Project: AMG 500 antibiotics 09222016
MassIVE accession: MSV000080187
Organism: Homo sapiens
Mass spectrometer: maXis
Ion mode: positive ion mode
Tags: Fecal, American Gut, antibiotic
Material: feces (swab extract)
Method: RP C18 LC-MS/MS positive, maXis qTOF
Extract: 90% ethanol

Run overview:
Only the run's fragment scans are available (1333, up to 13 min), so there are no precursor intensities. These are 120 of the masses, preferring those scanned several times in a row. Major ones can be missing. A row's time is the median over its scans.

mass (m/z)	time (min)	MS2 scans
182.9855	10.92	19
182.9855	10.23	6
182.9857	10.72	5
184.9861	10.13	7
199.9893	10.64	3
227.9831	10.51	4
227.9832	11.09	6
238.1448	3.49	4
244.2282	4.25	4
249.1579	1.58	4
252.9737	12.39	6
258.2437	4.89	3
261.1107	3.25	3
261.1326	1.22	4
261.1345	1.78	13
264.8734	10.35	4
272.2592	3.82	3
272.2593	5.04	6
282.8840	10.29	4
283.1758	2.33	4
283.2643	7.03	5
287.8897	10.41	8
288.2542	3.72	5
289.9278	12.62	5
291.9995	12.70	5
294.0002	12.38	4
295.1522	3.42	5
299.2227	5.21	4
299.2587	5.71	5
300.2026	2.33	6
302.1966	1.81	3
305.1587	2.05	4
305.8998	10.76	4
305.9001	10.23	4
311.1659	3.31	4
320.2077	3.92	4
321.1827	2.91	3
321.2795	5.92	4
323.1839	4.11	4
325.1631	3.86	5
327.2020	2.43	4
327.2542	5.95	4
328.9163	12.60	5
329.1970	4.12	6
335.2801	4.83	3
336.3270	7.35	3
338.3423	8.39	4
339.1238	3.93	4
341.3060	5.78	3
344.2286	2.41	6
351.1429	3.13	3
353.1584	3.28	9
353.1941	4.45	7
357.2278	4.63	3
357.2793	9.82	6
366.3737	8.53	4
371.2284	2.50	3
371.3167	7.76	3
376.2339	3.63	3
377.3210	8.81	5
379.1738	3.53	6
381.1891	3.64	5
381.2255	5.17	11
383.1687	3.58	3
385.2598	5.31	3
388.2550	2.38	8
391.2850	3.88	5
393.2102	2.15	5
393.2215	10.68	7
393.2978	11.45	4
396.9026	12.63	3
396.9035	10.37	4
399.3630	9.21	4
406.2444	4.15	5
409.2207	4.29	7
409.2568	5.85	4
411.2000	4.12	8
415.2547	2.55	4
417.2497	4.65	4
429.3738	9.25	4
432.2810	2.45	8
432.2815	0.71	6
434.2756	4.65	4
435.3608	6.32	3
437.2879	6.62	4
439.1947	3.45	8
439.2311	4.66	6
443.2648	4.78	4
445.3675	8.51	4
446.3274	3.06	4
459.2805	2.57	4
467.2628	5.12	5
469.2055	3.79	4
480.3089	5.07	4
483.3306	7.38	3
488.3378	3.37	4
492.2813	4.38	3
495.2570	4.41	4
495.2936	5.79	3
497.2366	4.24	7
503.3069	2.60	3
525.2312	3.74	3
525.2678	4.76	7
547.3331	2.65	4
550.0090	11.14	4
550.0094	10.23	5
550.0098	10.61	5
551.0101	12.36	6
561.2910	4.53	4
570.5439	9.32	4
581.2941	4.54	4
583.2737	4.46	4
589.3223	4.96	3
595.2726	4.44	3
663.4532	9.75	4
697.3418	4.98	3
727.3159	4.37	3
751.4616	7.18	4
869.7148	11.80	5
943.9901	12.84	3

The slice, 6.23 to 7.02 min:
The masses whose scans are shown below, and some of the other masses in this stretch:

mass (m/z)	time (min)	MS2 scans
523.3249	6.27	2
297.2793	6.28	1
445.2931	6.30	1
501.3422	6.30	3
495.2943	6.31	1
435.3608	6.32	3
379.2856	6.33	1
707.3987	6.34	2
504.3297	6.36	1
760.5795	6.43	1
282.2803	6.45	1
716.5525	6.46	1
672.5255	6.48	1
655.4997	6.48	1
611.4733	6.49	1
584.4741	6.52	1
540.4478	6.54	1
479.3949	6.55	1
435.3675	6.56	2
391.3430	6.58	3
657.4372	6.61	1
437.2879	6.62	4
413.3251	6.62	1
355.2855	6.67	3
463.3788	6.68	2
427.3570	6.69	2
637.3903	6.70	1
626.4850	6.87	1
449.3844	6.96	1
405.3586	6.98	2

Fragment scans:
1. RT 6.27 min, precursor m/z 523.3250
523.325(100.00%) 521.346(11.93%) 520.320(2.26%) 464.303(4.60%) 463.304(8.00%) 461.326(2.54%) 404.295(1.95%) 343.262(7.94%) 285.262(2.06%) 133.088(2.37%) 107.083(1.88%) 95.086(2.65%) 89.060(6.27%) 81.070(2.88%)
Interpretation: Ion formula probably C27H48NaO8+. Estimated probability 0.59.
Annotated peaks: 523.325 precursor; 463.304 C25H44NaO6+ loss of C2H4O2; 461.326 C26H46NaO5+ loss of CH2O3; 343.262 C21H36NaO2+; 95.086 C7H11+; 81.070 C6H9+

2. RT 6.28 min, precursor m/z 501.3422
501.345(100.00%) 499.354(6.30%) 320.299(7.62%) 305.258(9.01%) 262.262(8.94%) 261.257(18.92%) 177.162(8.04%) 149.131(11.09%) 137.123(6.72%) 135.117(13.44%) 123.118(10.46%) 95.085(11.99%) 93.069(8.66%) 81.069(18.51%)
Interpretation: Ion formula probably C27H49O8+. This scan alone may not settle the call.

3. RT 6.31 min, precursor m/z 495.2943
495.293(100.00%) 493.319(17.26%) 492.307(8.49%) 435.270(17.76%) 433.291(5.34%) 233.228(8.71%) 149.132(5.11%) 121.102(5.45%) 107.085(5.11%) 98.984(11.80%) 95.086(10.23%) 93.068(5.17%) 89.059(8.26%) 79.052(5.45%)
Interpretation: Ion formula probably C25H44NaO8+. Estimated probability 0.73.
Annotated peaks: 495.293 precursor; 435.270 C23H40NaO6+ loss of C2H4O2; 433.291 C24H42NaO5+ loss of CH2O3; 121.102 C9H13+; 107.085 C8H11+; 95.086 C7H11+; 89.059 C4H9O2+

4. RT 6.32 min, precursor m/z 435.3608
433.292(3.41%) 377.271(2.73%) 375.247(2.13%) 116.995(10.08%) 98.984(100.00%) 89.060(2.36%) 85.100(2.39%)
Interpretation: C24H52O4P+; most likely C24H51O4P as [M+H]+. No structure assigned. Estimated probability 0.77.
Annotated peaks: 98.984 H4O4P+
Chance of each structure for C24H51O4P [M+H]+: 0.29 didodecyl hydrogen phosphate, CCCCCCCCCCCCOP(=O)(O)OCCCCCCCCCCCC; 0.10 dodecyl dihexyl phosphate, CCCCCCCCCCCCOP(=O)(OCCCCCC)OCCCCCC; 0.05 Tris(2-ethylhexyl)phosphate, CCCCC(CC)COP(=O)(OCC(CC)CCCC)OCC(CC)CCCC; 0.04 bis(2-butyloctyl) hydrogen phosphate, CCCCCCC(CCCC)COP(=O)(O)OCC(CCCC)CCCCCC; 0.03 trioctyl phosphate, CCCCCCCCOP(=O)(OCCCCCCCC)OCCCCCCCC; 0.49 something else

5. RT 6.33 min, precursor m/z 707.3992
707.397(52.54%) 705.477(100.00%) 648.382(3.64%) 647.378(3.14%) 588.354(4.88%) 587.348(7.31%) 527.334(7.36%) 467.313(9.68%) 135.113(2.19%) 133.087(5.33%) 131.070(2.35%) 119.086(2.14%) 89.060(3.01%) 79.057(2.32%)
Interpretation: Ion formula probably C36H60NaO12+.

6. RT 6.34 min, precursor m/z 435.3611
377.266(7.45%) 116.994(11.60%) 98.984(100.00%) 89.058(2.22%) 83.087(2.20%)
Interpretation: C24H52O4P+; most likely C24H51O4P as [M+H]+. No structure assigned. This scan alone may not settle the call. Estimated probability 0.72.
Annotated peaks: 98.984 H4O4P+
Chance of each structure for C24H51O4P [M+H]+: 0.21 didodecyl hydrogen phosphate, CCCCCCCCCCCCOP(=O)(O)OCCCCCCCCCCCC; 0.07 dodecyl dihexyl phosphate, CCCCCCCCCCCCOP(=O)(OCCCCCC)OCCCCCC; 0.03 Tris(2-ethylhexyl)phosphate, CCCCC(CC)COP(=O)(OCC(CC)CCCC)OCC(CC)CCCC; 0.03 bis(2-butyloctyl) hydrogen phosphate, CCCCCCC(CCCC)COP(=O)(O)OCC(CCCC)CCCCCC; 0.66 something else

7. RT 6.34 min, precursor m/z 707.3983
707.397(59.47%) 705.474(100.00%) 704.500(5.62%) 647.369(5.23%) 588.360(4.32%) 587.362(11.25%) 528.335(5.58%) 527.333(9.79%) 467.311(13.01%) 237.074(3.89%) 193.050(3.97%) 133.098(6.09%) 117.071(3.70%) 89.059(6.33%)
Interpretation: Fragments with one fitting formula: 133.098 C5H13N2O2+, 89.059 C4H9O2+.

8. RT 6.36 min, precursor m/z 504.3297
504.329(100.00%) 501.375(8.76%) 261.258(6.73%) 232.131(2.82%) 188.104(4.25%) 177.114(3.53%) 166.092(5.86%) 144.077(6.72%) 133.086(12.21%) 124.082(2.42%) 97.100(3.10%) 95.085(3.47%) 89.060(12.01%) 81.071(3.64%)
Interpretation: Fragments with one fitting formula: 133.086 C6H13O3+, 95.085 C7H11+, 89.060 C4H9O2+, 81.071 C6H9+.

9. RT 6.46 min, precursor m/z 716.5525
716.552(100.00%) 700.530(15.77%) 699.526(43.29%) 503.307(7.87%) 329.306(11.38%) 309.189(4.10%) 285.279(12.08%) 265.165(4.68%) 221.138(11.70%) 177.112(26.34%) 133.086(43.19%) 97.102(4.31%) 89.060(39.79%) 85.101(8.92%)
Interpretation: Tentatively CCCCCCCCCCCCCCOCCOCCOCCOCCOCCOCCOCCOCCOCCOCCOCCO or a related isomer (C36H74O12, [M+NH4]+). Estimated probability 0.52. Class: Organooxygen compounds.
Annotated peaks: 716.552 precursor; 699.526 C36H75O12+ loss of NH3; 503.307 C22H47O12+; 329.306 C20H41O3+; 285.279 C18H37O2+; 265.165 C12H25O6+; 221.138 C10H21O5+; 177.112 C8H17O4+; 133.086 C6H13O3+; 97.102 C7H13+; 89.060 C4H9O2+; 85.101 C6H13+
Chance of each structure for C36H74O12 [M+NH4]+: 0.38 CCCCCCCCCCCCCCOCCOCCOCCOCCOCCOCCOCCOCCOCCOCCOCCO; 0.62 something else

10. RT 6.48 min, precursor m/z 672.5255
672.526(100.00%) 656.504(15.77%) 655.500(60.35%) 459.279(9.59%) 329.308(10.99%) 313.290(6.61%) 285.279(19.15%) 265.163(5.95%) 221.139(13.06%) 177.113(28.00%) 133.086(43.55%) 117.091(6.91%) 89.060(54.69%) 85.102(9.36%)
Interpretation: Tentatively CCCCCCCCCCCCCCOCCOCCOCCOCCOCCOCCOCCOCCOCCOCCO or a related isomer (C34H70O11, [M+NH4]+). Estimated probability 0.52.
Annotated peaks: 672.526 precursor; 655.500 C34H71O11+ loss of NH3; 459.279 C20H43O11+; 329.308 C23H39N+•; 313.290 C23H37+; 285.279 C18H37O2+; 265.163 C12H25O6+; 221.139 C10H21O5+; 177.113 C8H17O4+; 133.086 C6H13O3+; 117.091 C6H13O2+; 89.060 C4H9O2+; 85.102 C6H13+
Chance of each structure for C34H70O11 [M+NH4]+: 0.30 CCCCCCCCCCCCCCOCCOCCOCCOCCOCCOCCOCCOCCOCCOCCO; 0.70 something else

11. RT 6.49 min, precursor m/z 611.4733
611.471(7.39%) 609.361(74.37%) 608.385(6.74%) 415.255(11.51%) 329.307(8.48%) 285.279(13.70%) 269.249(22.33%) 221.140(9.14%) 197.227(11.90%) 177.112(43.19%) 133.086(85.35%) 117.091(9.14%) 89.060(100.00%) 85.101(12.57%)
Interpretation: Tentatively CCCCCCCCCCCCCCOCCOCCOCCOCCOCCOCCOCCOCCOCCO or a related isomer (C32H66O10, [M+H]+). Estimated probability 0.51. Class: Organooxygen compounds.
Annotated peaks: 611.471 precursor; 415.255 C18H39O10+; 329.307 C20H41O3+; 285.279 C18H37O2+; 269.249 C17H33O2+; 197.227 C14H29+; 177.112 C8H17O4+; 133.086 C6H13O3+; 117.091 C6H13O2+; 89.060 C4H9O2+; 85.101 C6H13+
Chance of each structure for C32H66O10 [M+H]+: 0.40 CCCCCCCCCCCCCCOCCOCCOCCOCCOCCOCCOCCOCCOCCO; 0.60 something else

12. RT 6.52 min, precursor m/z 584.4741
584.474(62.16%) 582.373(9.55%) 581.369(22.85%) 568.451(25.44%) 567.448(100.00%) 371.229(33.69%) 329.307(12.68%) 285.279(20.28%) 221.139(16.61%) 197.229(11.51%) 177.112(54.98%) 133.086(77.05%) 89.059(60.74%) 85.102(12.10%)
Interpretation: C30H66NO9+; most likely C30H62O9 as [M+NH4]+. No structure assigned. Estimated probability 0.94.
Annotated peaks: 584.474 precursor; 567.448 C30H63O9+ loss of NH3; 371.229 C16H35O9+; 285.279 C18H37O2+; 221.139 C10H21O5+; 177.112 C8H17O4+; 133.086 C6H13O3+; 89.059 C4H9O2+; 85.102 C6H13+
Chance of each structure for C30H62O9 [M+NH4]+: 0.51 CCCCCCCCCCCCCCOCCOCCOCCOCCOCCOCCOCCOCCO; 0.49 something else

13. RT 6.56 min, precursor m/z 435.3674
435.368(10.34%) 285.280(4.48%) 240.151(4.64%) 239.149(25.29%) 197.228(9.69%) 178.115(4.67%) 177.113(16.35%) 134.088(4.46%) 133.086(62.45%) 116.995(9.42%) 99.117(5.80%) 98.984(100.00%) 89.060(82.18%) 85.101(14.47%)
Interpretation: Composition C24H51O6+; not identified further. Estimated probability 1.00. Class: Organooxygen compounds.
Annotated peaks: 435.368 precursor; 285.280 C18H37O2+; 239.149 C10H23O6+; 99.117 C7H15+; 85.101 C6H13+

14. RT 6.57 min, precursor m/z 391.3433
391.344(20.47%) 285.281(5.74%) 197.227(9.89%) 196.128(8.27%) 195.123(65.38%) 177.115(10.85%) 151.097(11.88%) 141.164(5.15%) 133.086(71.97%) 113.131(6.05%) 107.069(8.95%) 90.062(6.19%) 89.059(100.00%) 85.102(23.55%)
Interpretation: Level 3: related to the [M+H]+ ion of 3,6,9,12-Tetraoxatetracosan-1-ol, CCCCCCCCCCCCOCCOCCOCCOCCO, with +C2H4 (+28.0313 Da). So [M+H]+ of C22H46O5. The formula is firmer than the structure.
Annotated peaks: 391.344 precursor; 197.227 C14H29+; 195.123 C8H19O5+; 151.097 C6H15O4+; 141.164 C10H21+; 107.069 C4H11O3+; 85.102 C6H13+

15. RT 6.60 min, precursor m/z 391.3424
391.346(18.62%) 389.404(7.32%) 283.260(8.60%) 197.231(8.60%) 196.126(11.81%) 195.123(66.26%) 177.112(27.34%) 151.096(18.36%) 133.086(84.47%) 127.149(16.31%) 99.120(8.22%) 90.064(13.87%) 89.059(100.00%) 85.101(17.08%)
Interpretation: C22H47O5+; most likely C22H46O5 as [M+H]+. No structure assigned. Estimated probability 0.94. Class: Organooxygen compounds.
Annotated peaks: 391.346 precursor; 195.123 C8H19O5+; 151.096 C6H15O4+; 127.149 C9H19+; 85.101 C6H13+
Chance of each structure for C22H46O5 [M+H]+: 0.48 2-[2-[2-(2-tetradecoxyethoxy)ethoxy]ethoxy]ethanol, CCCCCCCCCCCCCCOCCOCCOCCOCCO; 0.52 something else

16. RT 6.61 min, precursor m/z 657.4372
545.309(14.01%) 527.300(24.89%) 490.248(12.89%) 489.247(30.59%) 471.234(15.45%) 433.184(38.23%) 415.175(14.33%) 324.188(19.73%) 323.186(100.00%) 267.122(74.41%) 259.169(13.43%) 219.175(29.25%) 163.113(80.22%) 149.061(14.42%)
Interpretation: Tentatively CC(C)(C)c1cc(CCC(=O)OCC(CO)(CO)COC(=O)CCc2cc(C(C)(C)C)c(O)c(C(C)(C)C)c2)cc(C(C)(C)C)c1O (C39H60O8, [M+H]+). Estimated probability 0.62. Class: Benzene and substituted derivatives.
Annotated peaks: 545.309 C31H45O8+; 527.300 C31H43O7+; 489.247 C27H37O8+; 433.184 C23H29O8+; 415.175 C23H27O7+; 323.186 C18H27O5+; 267.122 C14H19O5+; 259.169 C17H23O2+; 219.175 C15H23O+
Chance of each structure for C39H60O8 [M+H]+: 0.62 CC(C)(C)c1cc(CCC(=O)OCC(CO)(CO)COC(=O)CCc2cc(C(C)(C)C)c(O)c(C(C)(C)C)c2)cc(C(C)(C)C)c1O; 0.07 CC(C)(C)c1cc(CCC(=O)OCC(C)(COC(=O)CCc2cc(C(C)(C)C)c(O)c(C(C)(C)C)c2)C(O)O)cc(C(C)(C)C)c1O; 0.31 something else

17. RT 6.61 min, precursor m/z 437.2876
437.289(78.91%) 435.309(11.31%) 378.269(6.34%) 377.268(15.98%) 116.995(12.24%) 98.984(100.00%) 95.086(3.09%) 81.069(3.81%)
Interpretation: C23H42NaO6+; most likely C23H42O6 as [M+Na]+. No structure assigned. Estimated probability 0.98.
Chance of each structure for C23H42O6 [M+Na]+: 0.07 CCCCCCCCCCCCCCC(OC(C)=O)C(COC(C)=O)OC(C)=O (in silico); 0.05 methyl 9,10-diacetyloxyoctadecanoate, CCCCCCCCC(OC(C)=O)C(CCCCCCCC(=O)OC)OC(C)=O; 0.03 CCCCCCCCCCCCCC(CC(COC(C)=O)OC(C)=O)OC(C)=O (in silico); 0.85 something else

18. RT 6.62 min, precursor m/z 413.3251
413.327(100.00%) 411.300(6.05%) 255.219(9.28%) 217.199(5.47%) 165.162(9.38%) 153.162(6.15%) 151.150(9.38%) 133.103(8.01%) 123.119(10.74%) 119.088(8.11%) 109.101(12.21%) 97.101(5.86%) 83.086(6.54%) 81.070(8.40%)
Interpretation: Elutes with scan 14, and together they fit one molecule, C22H46O5, as [M+H]+ there and [M+Na]+ here. Going by this scan only: Ion formula probably C24H45O5+. This scan alone may not settle the call.

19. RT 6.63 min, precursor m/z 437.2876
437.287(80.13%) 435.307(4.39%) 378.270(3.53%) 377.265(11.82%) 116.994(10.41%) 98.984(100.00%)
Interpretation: C23H42NaO6+; most likely C23H42O6 as [M+Na]+. No structure assigned. Estimated probability 0.99.
Annotated peaks: 437.287 precursor; 377.265 C21H38NaO4+ loss of C2H4O2
Chance of each structure for C23H42O6 [M+Na]+: 0.07 CCCCCCCCCCCCCCC(OC(C)=O)C(COC(C)=O)OC(C)=O (in silico); 0.05 methyl 9,10-diacetyloxyoctadecanoate, CCCCCCCCC(OC(C)=O)C(CCCCCCCC(=O)OC)OC(C)=O; 0.03 CCCCCCCCCCCCCC(CC(COC(C)=O)OC(C)=O)OC(C)=O (in silico); 0.85 something else

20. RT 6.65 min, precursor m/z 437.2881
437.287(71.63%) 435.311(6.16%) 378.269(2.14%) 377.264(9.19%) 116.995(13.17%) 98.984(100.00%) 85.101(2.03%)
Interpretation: C23H42NaO6+; most likely C23H42O6 as [M+Na]+. No structure assigned. Estimated probability 0.99.
Chance of each structure for C23H42O6 [M+Na]+: 0.07 CCCCCCCCCCCCCCC(OC(C)=O)C(COC(C)=O)OC(C)=O (in silico); 0.05 methyl 9,10-diacetyloxyoctadecanoate, CCCCCCCCC(OC(C)=O)C(CCCCCCCC(=O)OC)OC(C)=O; 0.03 CCCCCCCCCCCCCC(CC(COC(C)=O)OC(C)=O)OC(C)=O (in silico); 0.85 something else

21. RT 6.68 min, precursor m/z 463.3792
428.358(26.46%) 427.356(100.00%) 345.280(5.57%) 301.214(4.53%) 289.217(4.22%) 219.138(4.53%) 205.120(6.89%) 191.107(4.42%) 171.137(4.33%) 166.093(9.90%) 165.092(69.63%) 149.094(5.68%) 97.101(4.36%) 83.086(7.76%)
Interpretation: Composition C29H51O4+; not identified further. Another ion of the same compound would help confirm this. Estimated probability 0.92.
Annotated peaks: 427.356 C29H47O2+ loss of 2 H2O; 345.280 C23H37O2+; 289.217 C19H29O2+; 219.138 C14H19O2+; 191.107 C12H15O2+; 171.137 C10H19O2+; 97.101 C7H13+; 83.086 C6H11+

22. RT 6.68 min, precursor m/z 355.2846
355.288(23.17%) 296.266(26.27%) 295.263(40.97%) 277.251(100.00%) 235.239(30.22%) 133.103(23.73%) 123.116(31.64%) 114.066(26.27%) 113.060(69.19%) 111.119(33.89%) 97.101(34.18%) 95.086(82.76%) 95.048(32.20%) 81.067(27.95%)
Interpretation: Ion formula probably C21H39O4+.

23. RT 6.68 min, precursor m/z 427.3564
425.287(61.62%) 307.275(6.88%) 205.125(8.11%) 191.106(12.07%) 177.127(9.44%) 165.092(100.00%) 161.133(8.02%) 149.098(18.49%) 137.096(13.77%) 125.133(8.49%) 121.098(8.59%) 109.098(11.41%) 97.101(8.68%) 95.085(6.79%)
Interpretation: Fragments with one fitting formula: 161.133 C12H17+, 125.133 C9H17+, 97.101 C7H13+, 95.085 C7H11+.

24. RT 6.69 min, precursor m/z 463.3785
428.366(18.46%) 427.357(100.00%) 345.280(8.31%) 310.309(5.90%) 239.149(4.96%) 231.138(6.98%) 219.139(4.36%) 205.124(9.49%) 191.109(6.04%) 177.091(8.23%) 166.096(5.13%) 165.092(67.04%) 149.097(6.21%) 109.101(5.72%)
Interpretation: Tentatively Cc1c(C)c2c(c(C)c1O)CCC(C)(CCCC(C)CCCC(C)(O)CCCC(C)(C)O)O2 or a related isomer (C29H50O4, [M+H]+). Estimated probability 0.51. Class: Prenol lipids.
Annotated peaks: 428.366 C29H48O2+•; 427.357 C29H47O2+ loss of 2 H2O; 345.280 C23H37O2+; 231.138 C15H19O2+; 219.139 C14H19O2+; 177.091 C11H13O2+; 165.092 C10H13O2+; 149.097 C10H13O+; 109.101 C8H13+
Chance of each structure for C29H50O4 [M+H]+: 0.37 Cc1c(C)c2c(c(C)c1O)CCC(C)(CCCC(C)CCCC(C)(O)CCCC(C)(C)O)O2; 0.10 CC1=C(C)C(=O)C(CCC(C)(O)CCCC(C)CCCC(C)CCCC(C)(C)O)=C(C)C1=O; 0.09 Cc1c(C)c2c(c(C)c1O)CCC(C)(CCCC(C)CC(O)CC(C)CCCC(C)(C)O)O2; 0.04 Cc1c(C)c2c(c(C)c1O)CC(O)C(C)(CCCC(C)CCCC(C)CCCC(C)CO)O2 (in silico); 0.40 something else

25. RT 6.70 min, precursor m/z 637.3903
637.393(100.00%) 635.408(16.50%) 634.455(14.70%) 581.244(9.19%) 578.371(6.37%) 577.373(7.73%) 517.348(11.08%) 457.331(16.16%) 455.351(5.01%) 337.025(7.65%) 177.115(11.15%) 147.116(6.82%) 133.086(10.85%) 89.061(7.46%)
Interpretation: Fragments with one fitting formula: 133.086 C6H13O3+, 89.061 C4H9O2+.

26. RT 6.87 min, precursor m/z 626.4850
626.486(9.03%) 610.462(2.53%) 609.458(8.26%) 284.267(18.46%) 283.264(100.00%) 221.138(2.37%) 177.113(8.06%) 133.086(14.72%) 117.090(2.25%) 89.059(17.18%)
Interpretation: [M+NH4]+ of C32H64O10; probably CCCCCCCCCCCCCCCC(=O)OCCOCCOCCOCCOCCOCCOCCOCCO or a near isomer. Estimated probability 0.78.
Annotated peaks: 626.486 precursor; 609.458 C32H65O10+ loss of NH3; 283.264 C18H35O2+; 177.113 C8H17O4+; 133.086 C6H13O3+; 89.059 C4H9O2+

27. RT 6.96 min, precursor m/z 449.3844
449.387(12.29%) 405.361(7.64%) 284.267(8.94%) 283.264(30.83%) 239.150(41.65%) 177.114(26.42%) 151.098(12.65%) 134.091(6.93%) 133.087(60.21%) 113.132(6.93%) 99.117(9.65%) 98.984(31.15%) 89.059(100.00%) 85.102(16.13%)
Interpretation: Tentatively CCCCCCCCCCCCCCCOCCOCCOCCOCCOCCO or a related isomer (C25H52O6, [M+H]+). Estimated probability 0.52.
Annotated peaks: 449.387 precursor; 239.150 C10H23O6+; 151.098 C6H15O4+; 99.117 C7H15+; 85.102 C6H13+
Chance of each structure for C25H52O6 [M+H]+: 0.23 CCCCCCCCCCCCCCCOCCOCCOCCOCCOCCO; 0.77 something else

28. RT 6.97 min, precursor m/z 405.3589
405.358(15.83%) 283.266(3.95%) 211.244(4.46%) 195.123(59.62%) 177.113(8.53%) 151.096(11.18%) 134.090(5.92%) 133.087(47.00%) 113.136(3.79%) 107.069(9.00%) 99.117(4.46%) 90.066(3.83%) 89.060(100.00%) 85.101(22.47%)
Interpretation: Fragments with one fitting formula: 89.060 C4H9O2+, 85.101 C6H13+.

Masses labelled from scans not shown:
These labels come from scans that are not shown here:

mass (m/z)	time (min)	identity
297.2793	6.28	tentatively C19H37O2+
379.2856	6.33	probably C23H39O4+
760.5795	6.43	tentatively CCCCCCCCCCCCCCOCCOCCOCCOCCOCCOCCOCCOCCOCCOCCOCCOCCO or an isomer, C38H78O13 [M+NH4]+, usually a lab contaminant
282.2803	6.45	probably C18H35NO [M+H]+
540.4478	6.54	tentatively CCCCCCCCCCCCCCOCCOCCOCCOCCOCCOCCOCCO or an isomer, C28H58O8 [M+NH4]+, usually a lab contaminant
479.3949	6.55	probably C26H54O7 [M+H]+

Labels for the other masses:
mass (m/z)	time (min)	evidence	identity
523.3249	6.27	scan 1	tentatively C27H48NaO8+
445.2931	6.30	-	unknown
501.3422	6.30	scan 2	tentatively C27H49O8+
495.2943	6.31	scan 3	tentatively C25H44NaO8+
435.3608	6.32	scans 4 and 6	probably C24H51O4P [M+H]+
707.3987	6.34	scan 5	tentatively C36H60NaO12+
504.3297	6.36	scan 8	unknown
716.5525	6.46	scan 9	tentatively CCCCCCCCCCCCCCOCCOCCOCCOCCOCCOCCOCCOCCOCCOCCOCCO or an isomer, C36H74O12 [M+NH4]+, usually a lab contaminant
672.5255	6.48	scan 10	tentatively CCCCCCCCCCCCCCOCCOCCOCCOCCOCCOCCOCCOCCOCCOCCO or an isomer, C34H70O11 [M+NH4]+, usually a lab contaminant
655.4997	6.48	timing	probably [M+H]+ of the molecule that gives 672.5255 (C34H70O11), usually a lab contaminant
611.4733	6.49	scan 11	tentatively CCCCCCCCCCCCCCOCCOCCOCCOCCOCCOCCOCCOCCOCCO or an isomer, C32H66O10 [M+H]+, usually a lab contaminant
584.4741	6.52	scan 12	probably C30H62O9 [M+NH4]+
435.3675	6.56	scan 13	C24H51O6+
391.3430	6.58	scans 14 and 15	probably C22H46O5 [M+H]+
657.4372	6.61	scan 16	tentatively CC(C)(C)c1cc(CCC(=O)OCC(CO)(CO)COC(=O)CCc2cc(C(C)(C)C)c(O)c(C(C)(C)C)c2)cc(C(C)(C)C)c1O, C39H60O8 [M+H]+, usually a lab contaminant
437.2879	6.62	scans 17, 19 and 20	probably C23H42O6 [M+Na]+
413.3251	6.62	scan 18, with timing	tentatively C24H45O5+, though it may just be [M+Na]+ of the molecule that gives 391.3430 (C22H46O5)
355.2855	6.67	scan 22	tentatively C21H39O4+
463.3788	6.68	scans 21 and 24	tentatively Cc1c(C)c2c(c(C)c1O)CCC(C)(CCCC(C)CCCC(C)(O)CCCC(C)(C)O)O2 or an isomer, C29H50O4 [M+H]+
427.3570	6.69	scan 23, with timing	probably [M+H-2H2O]+ of the molecule that gives 463.3788 (C29H50O4)
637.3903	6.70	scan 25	unknown
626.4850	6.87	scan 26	likely CCCCCCCCCCCCCCCC(=O)OCCOCCOCCOCCOCCOCCOCCOCCO or an isomer, C32H64O10 [M+NH4]+, usually a lab contaminant
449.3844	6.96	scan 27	tentatively CCCCCCCCCCCCCCCOCCOCCOCCOCCOCCO or an isomer, C25H52O6 [M+H]+, usually a lab contaminant
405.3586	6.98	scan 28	unknown

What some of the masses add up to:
- At 6.48 min, 2 masses probably come from one molecule, tentatively CCCCCCCCCCCCCCOCCOCCOCCOCCOCCOCCOCCOCCOCCOCCO or an isomer (C34H70O11), usually a lab contaminant: 672.5255 [M+NH4]+ and 655.4997 [M+H]+.
- At 6.68 min, 2 masses probably come from one molecule, tentatively Cc1c(C)c2c(c(C)c1O)CCC(C)(CCCC(C)CCCC(C)(O)CCCC(C)(C)O)O2 or an isomer (C29H50O4): 463.3788 [M+H]+ and 427.3570 [M+H-2H2O]+.